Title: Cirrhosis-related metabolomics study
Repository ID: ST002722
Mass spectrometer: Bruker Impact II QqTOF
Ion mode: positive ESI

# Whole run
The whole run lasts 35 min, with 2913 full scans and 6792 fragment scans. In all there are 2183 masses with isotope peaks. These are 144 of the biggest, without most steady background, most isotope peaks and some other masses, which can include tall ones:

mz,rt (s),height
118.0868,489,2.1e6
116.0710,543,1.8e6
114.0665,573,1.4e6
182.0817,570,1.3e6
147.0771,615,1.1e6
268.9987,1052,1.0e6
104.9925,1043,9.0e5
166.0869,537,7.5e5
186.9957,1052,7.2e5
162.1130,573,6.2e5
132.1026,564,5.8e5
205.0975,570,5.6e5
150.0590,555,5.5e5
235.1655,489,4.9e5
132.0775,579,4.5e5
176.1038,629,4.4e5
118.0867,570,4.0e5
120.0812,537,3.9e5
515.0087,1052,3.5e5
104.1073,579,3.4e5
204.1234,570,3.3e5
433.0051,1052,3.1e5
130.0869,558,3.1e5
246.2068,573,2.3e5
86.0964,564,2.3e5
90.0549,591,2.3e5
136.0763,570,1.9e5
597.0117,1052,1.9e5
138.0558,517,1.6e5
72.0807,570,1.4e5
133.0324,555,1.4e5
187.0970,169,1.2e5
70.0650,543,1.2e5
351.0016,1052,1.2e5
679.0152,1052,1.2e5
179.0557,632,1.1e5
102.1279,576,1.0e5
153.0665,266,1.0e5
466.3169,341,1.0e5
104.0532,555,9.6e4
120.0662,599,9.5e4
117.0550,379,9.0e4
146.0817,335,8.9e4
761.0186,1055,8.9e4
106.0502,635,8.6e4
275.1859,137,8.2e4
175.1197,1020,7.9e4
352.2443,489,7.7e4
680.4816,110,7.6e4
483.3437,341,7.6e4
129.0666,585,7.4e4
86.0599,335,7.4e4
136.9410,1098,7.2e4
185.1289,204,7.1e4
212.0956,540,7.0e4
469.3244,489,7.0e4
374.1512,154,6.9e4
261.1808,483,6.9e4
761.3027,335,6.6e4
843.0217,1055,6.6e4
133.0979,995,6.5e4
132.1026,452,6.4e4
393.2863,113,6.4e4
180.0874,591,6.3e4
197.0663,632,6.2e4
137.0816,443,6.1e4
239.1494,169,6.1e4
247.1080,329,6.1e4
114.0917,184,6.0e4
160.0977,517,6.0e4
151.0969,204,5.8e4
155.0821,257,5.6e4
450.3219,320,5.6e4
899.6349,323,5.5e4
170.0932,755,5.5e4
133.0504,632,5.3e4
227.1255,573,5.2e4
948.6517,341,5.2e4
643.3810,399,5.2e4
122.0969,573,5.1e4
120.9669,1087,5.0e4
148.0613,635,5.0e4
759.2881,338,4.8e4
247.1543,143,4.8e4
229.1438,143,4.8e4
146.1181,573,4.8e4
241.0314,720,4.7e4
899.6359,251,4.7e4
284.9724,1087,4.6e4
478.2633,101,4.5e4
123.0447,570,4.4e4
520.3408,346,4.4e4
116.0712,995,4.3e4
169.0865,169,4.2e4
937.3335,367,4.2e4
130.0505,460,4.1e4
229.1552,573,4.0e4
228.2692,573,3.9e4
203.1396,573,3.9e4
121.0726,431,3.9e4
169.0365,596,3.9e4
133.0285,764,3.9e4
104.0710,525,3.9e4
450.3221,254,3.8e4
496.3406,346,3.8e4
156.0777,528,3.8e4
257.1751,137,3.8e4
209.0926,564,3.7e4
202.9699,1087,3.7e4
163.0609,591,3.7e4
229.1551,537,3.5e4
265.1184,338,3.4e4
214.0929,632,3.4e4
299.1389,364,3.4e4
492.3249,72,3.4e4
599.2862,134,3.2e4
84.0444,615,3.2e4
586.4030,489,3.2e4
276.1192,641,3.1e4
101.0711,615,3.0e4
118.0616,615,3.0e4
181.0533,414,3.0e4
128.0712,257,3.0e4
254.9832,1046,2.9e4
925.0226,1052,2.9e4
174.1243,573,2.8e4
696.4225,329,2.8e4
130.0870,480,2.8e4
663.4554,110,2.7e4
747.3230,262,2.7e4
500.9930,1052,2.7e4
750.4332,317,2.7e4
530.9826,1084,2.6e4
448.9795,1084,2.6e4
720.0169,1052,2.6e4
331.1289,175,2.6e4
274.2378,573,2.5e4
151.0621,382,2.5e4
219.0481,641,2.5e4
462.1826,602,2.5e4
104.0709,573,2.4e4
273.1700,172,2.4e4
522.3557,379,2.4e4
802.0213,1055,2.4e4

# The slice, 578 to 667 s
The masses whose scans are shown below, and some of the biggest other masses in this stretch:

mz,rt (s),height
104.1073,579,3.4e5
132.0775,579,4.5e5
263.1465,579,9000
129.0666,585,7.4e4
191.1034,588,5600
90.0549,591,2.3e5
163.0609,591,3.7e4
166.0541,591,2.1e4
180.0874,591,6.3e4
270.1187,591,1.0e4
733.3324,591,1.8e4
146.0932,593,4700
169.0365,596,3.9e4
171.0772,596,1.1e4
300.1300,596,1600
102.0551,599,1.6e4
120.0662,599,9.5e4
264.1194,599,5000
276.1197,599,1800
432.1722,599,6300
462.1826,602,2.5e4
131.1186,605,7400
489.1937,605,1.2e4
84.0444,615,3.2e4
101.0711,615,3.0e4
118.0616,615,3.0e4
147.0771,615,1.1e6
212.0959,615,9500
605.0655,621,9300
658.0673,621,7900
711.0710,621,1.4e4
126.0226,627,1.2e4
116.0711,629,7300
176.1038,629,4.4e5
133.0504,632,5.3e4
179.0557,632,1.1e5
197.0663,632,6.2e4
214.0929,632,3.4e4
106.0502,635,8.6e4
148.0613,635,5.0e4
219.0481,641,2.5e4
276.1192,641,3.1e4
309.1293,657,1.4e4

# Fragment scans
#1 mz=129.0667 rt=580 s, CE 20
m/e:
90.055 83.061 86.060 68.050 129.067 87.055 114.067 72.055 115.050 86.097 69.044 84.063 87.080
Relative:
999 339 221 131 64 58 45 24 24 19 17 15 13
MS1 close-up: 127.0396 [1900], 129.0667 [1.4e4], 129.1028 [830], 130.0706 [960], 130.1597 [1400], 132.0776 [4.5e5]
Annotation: Ion C5H9N2O2+, likely [M+H]+ of C5H8N2O2; structure open. Estimated probability 0.83. Likely class: Carboxylic acids and derivatives.
Ranked candidates for C5H8N2O2 [M+H]+: 2-Amino-4-cyanobutanoic acid, N#CCCC(N)C(=O)O (0.07) | 3-methyl-4,5-dihydro-1H-pyrazole-5-carboxylic acid, CC1=NNC(C(=O)O)C1 (0.04) | 1,4,5,6-tetrahydropyridazine-6-carboxylic acid, O=C(O)C1CCC=NN1 (0.04) | other (0.85)
Fragment ions: 68.050 = C4H6N+ loss of CH3NO2 | 83.061 = C4H7N2+ loss of CH2O2 | 86.060 = C4H8NO+ loss of HNCO | 87.055 = C3H7N2O+ loss of C2H2O | 90.055 = C3H8NO2+ loss of C2HN | 129.067 = C5H9N2O2+ (precursor)

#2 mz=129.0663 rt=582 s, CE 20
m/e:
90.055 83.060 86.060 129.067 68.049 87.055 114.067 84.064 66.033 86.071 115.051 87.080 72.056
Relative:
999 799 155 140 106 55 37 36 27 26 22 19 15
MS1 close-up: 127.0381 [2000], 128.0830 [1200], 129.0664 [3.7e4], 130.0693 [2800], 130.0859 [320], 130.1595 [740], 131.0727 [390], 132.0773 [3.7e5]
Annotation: Ion C5H9N2O2+, likely [M+H]+ of C5H8N2O2; structure open. Estimated probability 0.84. Likely class: Carboxylic acids and derivatives.
Ranked candidates for C5H8N2O2 [M+H]+: 2-Amino-4-cyanobutanoic acid, N#CCCC(N)C(=O)O (0.07) | 3-methyl-4,5-dihydro-1H-pyrazole-5-carboxylic acid, CC1=NNC(C(=O)O)C1 (0.04) | 1,4,5,6-tetrahydropyridazine-6-carboxylic acid, O=C(O)C1CCC=NN1 (0.04) | other (0.85)
Fragment ions: 68.049 = C4H6N+ loss of CH3NO2 | 83.060 = C4H7N2+ loss of CH2O2 | 86.060 = C4H8NO+ loss of HNCO | 87.055 = C3H7N2O+ loss of C2H2O | 90.055 = C3H8NO2+ loss of C2HN | 129.067 = C5H9N2O2+ (precursor)

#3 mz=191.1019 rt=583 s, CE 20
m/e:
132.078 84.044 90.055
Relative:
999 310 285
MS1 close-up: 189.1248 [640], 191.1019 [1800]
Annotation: Ion C7H15N2O4+, likely [M+H]+ of C7H14N2O4; structure open. Estimated probability 0.92. Likely class: Carboxylic acids and derivatives. A better scan would help confirm this.
Ranked candidates for C7H14N2O4 [M+H]+: n5-(2-hydroxyethyl)-l-glutamine, NC(CCC(=O)NCCO)C(=O)O (0.37) | other (0.63)
Fragment ions: 84.044 = C4H6NO+ | 90.055 = C3H8NO2+

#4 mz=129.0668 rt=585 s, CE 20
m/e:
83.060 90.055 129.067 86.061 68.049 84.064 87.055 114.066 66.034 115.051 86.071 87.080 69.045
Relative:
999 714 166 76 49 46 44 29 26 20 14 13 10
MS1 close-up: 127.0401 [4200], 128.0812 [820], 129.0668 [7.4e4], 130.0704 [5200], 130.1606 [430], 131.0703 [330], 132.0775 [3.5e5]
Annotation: Ion C5H9N2O2+, likely [M+H]+ of C5H8N2O2; structure open. Estimated probability 0.84. Likely class: Carboxylic acids and derivatives.
Ranked candidates for C5H8N2O2 [M+H]+: 2-Amino-4-cyanobutanoic acid, N#CCCC(N)C(=O)O (0.07) | 3-methyl-4,5-dihydro-1H-pyrazole-5-carboxylic acid, CC1=NNC(C(=O)O)C1 (0.04) | 1,4,5,6-tetrahydropyridazine-6-carboxylic acid, O=C(O)C1CCC=NN1 (0.04) | other (0.85)
Fragment ions: 68.049 = C4H6N+ loss of CH3NO2 | 83.060 = C4H7N2+ loss of CH2O2 | 86.061 = C4H8NO+ loss of HNCO | 87.055 = C3H7N2O+ loss of C2H2O | 90.055 = C3H8NO2+ loss of C2HN | 129.067 = C5H9N2O2+ (precursor)

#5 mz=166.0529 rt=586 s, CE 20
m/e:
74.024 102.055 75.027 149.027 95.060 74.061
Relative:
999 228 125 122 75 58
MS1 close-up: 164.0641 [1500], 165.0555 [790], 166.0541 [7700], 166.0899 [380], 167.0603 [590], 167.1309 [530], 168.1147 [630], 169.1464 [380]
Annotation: Putatively Methionine sulfoxide (C5H11NO3S, [M+H]+): CS(=O)CCC(N)C(=O)O No standard was run, so an isomer is possible. (Organic acids and derivatives > Carboxylic acids and derivatives).
Fragment ions: 74.024 = C2H4NO2+ loss of C3H8OS | 74.061 = C3H8NO+ loss of C2H4O2S | 102.055 = C4H8NO2+ loss of CH4OS | 149.027 = C5H9O3S+ loss of NH3

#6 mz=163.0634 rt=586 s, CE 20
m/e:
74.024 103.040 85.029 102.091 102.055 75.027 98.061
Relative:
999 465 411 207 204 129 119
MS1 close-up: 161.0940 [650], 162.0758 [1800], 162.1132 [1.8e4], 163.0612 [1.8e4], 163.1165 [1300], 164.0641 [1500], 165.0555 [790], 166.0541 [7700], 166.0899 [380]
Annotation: No confident formula. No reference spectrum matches.

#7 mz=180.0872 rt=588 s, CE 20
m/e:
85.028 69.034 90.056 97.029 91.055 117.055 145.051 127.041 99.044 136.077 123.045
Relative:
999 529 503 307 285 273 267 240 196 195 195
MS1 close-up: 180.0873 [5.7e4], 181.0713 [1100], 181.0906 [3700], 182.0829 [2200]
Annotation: Composition C6H14NO5+; not identified further. Estimated probability 1.00.
Ranked candidates: 2-amino-6-(hydroxymethyl)oxane-3,4,5-triol, NC1OC(CO)C(O)C(O)C1O as [M+H]+ (0.18) | 1,6-anhydro-b-glucose, OC1C2COC(O2)C(O)C1O as [M+NH4]+ (0.14) | 2-amino-2,5-bis(hydroxymethyl)oxolane-3,4-diol, NC1(CO)OC(CO)C(O)C1O as [M+H]+ (0.07) | Glucosamine, NC1C(O)OC(CO)C(O)C1O as [M+H]+ (0.07) | 3-amino-3-deoxy-glucopyranose, NC1C(O)C(O)OC(CO)C1O as [M+H]+ (0.07) | other (0.47)
Fragment ions: 69.034 = C4H5O+ | 85.028 = C4H5O2+ | 90.056 = C3H8NO2+ loss of C3H6O3 | 97.029 = C5H5O2+ | 99.044 = C5H7O2+ | 117.055 = C5H9O3+ loss of CH5NO2 | 145.051 = C6H9O4+ loss of H2O + NH3

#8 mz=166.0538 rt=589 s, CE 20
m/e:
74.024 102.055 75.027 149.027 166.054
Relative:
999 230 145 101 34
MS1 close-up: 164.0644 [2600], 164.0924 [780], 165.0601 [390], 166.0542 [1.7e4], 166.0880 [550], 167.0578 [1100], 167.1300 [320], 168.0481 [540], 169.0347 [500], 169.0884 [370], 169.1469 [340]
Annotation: [M+H]+ of C5H11NO3S, probably Methionine sulfoxide, C[S+]([O-])CCC(N)C(=O)O. Estimated probability 0.85. Likely class: Carboxylic acids and derivatives.
Ranked candidates for C5H11NO3S [M+H]+: Methionine sulfoxide, C[S+]([O-])CCC(N)C(=O)O (0.85) | other (0.15)
Fragment ions: 74.024 = C2H4NO2+ loss of C3H8OS | 102.055 = C4H8NO2+ loss of CH4OS | 149.027 = C5H9O3S+ loss of NH3 | 166.054 = C5H12NO3S+ (precursor)

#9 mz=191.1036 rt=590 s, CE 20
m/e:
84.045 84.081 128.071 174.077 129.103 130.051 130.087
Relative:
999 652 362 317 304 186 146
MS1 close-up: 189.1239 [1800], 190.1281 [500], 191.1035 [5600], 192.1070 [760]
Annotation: Ion C7H15N2O4+, likely [M+H]+ of C7H14N2O4; structure open. Estimated probability 0.93. Likely class: Carboxylic acids and derivatives.
Ranked candidates for C7H14N2O4 [M+H]+: n5-(2-hydroxyethyl)-l-glutamine, NC(CCC(=O)NCCO)C(=O)O (0.41) | other (0.59)
Fragment ions: 84.045 = C4H6NO+ | 84.081 = C5H10N+ | 128.071 = C6H10NO2+ loss of CH5NO2 | 129.103 = C6H13N2O+ loss of CH2O3 | 130.051 = C5H8NO3+ loss of C2H7NO | 130.087 = C6H12NO2+ loss of CH3NO2 | 174.077 = C7H12NO4+ loss of NH3

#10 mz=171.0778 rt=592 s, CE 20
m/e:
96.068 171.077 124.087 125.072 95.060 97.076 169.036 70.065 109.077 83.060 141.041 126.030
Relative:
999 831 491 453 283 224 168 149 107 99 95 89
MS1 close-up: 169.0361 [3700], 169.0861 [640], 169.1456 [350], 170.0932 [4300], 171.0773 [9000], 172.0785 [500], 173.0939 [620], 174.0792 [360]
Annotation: Tentatively 1-methyl-5-imidazolelactic acid, Cn1cncc1CC(O)C(=O)O (C7H10N2O3, [M+H]+). Estimated probability 0.58. Likely class: Azoles.
Ranked candidates for C7H10N2O3 [M+H]+: 1-methyl-5-imidazolelactic acid, Cn1cncc1CC(O)C(=O)O (0.58) | 2-hydroxy-3-(1-methylimidazol-4-yl)propanoic acid, Cn1cnc(CC(O)C(=O)O)c1 (0.07) | other (0.35)
Fragment ions: 70.065 = C4H8N+ | 83.060 = C4H7N2+ loss of C3H4O3 | 95.060 = C5H7N2+ loss of C2H4O3 | 97.076 = C5H9N2+ loss of C2H2O3 | 109.077 = C6H9N2+ loss of CH2O3 | 125.072 = C6H9N2O+ loss of CH2O2 | 171.077 = C7H11N2O3+ (precursor)

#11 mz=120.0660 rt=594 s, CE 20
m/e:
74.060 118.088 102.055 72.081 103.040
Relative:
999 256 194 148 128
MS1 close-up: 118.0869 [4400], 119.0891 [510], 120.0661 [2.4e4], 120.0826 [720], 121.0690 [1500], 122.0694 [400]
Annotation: Ion C4H10NO3+, likely [M+H]+ of C4H9NO3; structure open. Estimated probability 0.91. Likely class: Carboxylic acids and derivatives.
Fragment ions: 74.060 = C3H8NO+ loss of CH2O2 | 102.055 = C4H8NO2+ loss of H2O | 103.040 = C4H7O3+ loss of NH3

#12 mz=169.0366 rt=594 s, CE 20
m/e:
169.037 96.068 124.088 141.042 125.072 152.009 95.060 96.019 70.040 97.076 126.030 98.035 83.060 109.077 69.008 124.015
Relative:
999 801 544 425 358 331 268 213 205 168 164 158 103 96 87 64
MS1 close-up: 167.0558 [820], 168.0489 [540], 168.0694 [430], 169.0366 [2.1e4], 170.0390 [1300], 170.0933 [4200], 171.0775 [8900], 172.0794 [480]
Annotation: Composition C5H5N4O3+; not identified further.

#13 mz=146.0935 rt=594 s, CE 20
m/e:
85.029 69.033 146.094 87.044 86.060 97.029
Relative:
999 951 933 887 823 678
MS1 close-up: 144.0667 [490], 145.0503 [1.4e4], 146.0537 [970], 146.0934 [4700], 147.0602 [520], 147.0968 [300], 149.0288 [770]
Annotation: Ion C5H12N3O2+, likely [M+H]+ of C5H11N3O2; structure open. Estimated probability 0.99.
Ranked candidates for C5H11N3O2 [M+H]+: 4-guanidinobutanoic acid, NC(N)=NCCCC(=O)O (0.48) | 4-(hydrazinylmethylideneamino)butanoic acid, NN=CNCCCC(=O)O (0.06) | other (0.46)
Fragment ions: 69.033 = C4H5O+ loss of CH7N3O | 85.029 = C4H5O2+ loss of CH7N3 | 86.060 = C4H8NO+ loss of CH4N2O | 87.044 = C4H7O2+ loss of CH5N3 | 146.094 = C5H12N3O2+ (precursor)

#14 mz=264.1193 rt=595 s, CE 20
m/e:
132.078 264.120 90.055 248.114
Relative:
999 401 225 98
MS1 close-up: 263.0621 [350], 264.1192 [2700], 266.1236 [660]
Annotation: Tentatively Creatine riboside, CN(CC(=O)O)C(N)=NC1OC(CO)C(O)C1O (C9H17N3O6, [M+H]+). Estimated probability 0.52. Likely class: Carboxylic acids and derivatives.
Ranked candidates for C9H17N3O6 [M+H]+: Creatine riboside, CN(CC(=O)O)C(N)=NC1OC(CO)C(O)C1O (0.52) | CN(CC(=O)OC(C=O)C(O)C(O)CO)C(=N)N (0.05) | other (0.43)
Fragment ions: 90.055 = C3H8NO2+ | 132.078 = C4H10N3O2+ | 264.120 = C9H18N3O6+ (precursor)

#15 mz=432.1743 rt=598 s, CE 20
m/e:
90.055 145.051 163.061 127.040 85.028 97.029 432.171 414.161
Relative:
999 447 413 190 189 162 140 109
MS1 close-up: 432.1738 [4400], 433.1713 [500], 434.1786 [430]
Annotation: Ion formula probably C15H30NO13+. Estimated probability 0.58.
Fragment ions: 85.028 = C4H5O2+ | 97.029 = C5H5O2+ | 127.040 = C6H7O3+ | 145.051 = C6H9O4+ | 163.061 = C6H11O5+ | 414.161 = C15H28NO12+ loss of H2O | 432.171 = C15H30NO13+ (precursor)

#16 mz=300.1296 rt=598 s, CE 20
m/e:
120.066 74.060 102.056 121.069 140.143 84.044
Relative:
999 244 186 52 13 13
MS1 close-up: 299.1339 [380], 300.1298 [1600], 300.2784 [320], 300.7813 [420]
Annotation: Mass differences fit C6H12O6 to 120.066. Small ions: 102.056 C4H8NO2+, 74.060 C3H8NO+. Candidate ion formulas, none certain: C10H22NO9+ 0.64; C14H22NO4S+ 0.09. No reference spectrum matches.

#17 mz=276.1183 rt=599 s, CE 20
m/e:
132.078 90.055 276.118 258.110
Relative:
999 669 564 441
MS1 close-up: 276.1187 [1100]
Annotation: Ion formula probably C10H18N3O6+. Another ion of the same compound would help confirm this. Estimated probability 0.78.
Fragment ions: 90.055 = C3H8NO2+ | 132.078 = C4H10N3O2+ | 258.110 = C10H16N3O5+ loss of H2O | 276.118 = C10H18N3O6+ (precursor)

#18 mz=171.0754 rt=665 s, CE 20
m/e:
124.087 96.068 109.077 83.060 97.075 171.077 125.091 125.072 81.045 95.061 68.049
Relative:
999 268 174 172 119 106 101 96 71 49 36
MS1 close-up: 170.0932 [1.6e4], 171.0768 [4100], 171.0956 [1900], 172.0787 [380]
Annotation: Mass differences fit C2H2O3 to 97.075. Small ions: 109.077 C6H9N2+. No confident formula. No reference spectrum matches.

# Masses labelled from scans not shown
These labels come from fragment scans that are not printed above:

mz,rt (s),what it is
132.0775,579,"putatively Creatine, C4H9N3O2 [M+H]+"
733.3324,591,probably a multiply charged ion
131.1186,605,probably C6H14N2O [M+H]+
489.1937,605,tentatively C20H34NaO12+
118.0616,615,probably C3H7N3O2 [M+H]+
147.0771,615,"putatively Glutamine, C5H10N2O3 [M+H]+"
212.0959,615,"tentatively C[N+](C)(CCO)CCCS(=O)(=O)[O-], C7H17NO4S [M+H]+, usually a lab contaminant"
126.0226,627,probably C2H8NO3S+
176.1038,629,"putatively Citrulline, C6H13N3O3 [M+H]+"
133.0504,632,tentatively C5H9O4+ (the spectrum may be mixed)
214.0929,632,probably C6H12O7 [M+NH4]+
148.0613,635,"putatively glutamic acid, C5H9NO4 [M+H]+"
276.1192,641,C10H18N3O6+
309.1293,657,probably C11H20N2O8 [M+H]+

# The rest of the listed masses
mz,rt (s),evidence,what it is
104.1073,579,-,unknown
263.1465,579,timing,probably [2M+H]+ of the molecule that gives 132.0775 (putatively Creatine)
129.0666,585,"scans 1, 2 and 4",probably C5H8N2O2 [M+H]+
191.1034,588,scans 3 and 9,probably C7H14N2O4 [M+H]+
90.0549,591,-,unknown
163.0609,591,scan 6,unknown
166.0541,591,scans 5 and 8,"putatively Methionine sulfoxide, C5H11NO3S [M+H]+"
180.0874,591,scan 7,C6H14NO5+
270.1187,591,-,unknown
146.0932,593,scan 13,probably C5H11N3O2 [M+H]+
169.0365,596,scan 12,probably C5H5N4O3+
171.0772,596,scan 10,"tentatively 1-methyl-5-imidazolelactic acid, C7H10N2O3 [M+H]+"
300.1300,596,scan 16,unknown
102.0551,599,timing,probably [M+H-H2O]+ of the molecule that gives 120.0662 (C4H9NO3)
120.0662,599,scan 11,probably C4H9NO3 [M+H]+
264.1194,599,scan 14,"tentatively Creatine riboside, C9H17N3O6 [M+H]+"
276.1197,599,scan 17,tentatively C10H18N3O6+
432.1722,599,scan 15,tentatively C15H30NO13+
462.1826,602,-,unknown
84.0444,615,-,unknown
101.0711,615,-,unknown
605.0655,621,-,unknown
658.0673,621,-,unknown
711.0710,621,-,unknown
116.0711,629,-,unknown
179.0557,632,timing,probably [M+H-H2O]+ of the molecule that gives 214.0929 (C6H12O7)
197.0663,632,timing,probably [M+H]+ of the molecule that gives 214.0929 (C6H12O7)
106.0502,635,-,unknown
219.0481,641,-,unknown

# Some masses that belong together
- At 579 s, 2 masses probably come from one molecule, putatively Creatine (C4H9N3O2): 132.0775 [M+H]+ and 263.1465 [2M+H]+.
- At 599 s, 2 masses probably come from one molecule, C4H9NO3: 120.0662 [M+H]+ and 102.0551 [M+H-H2O]+.
- At 632 s, 3 masses probably come from one molecule, C6H12O7: 214.0929 [M+NH4]+, 197.0663 [M+H]+ and 179.0557 [M+H-H2O]+.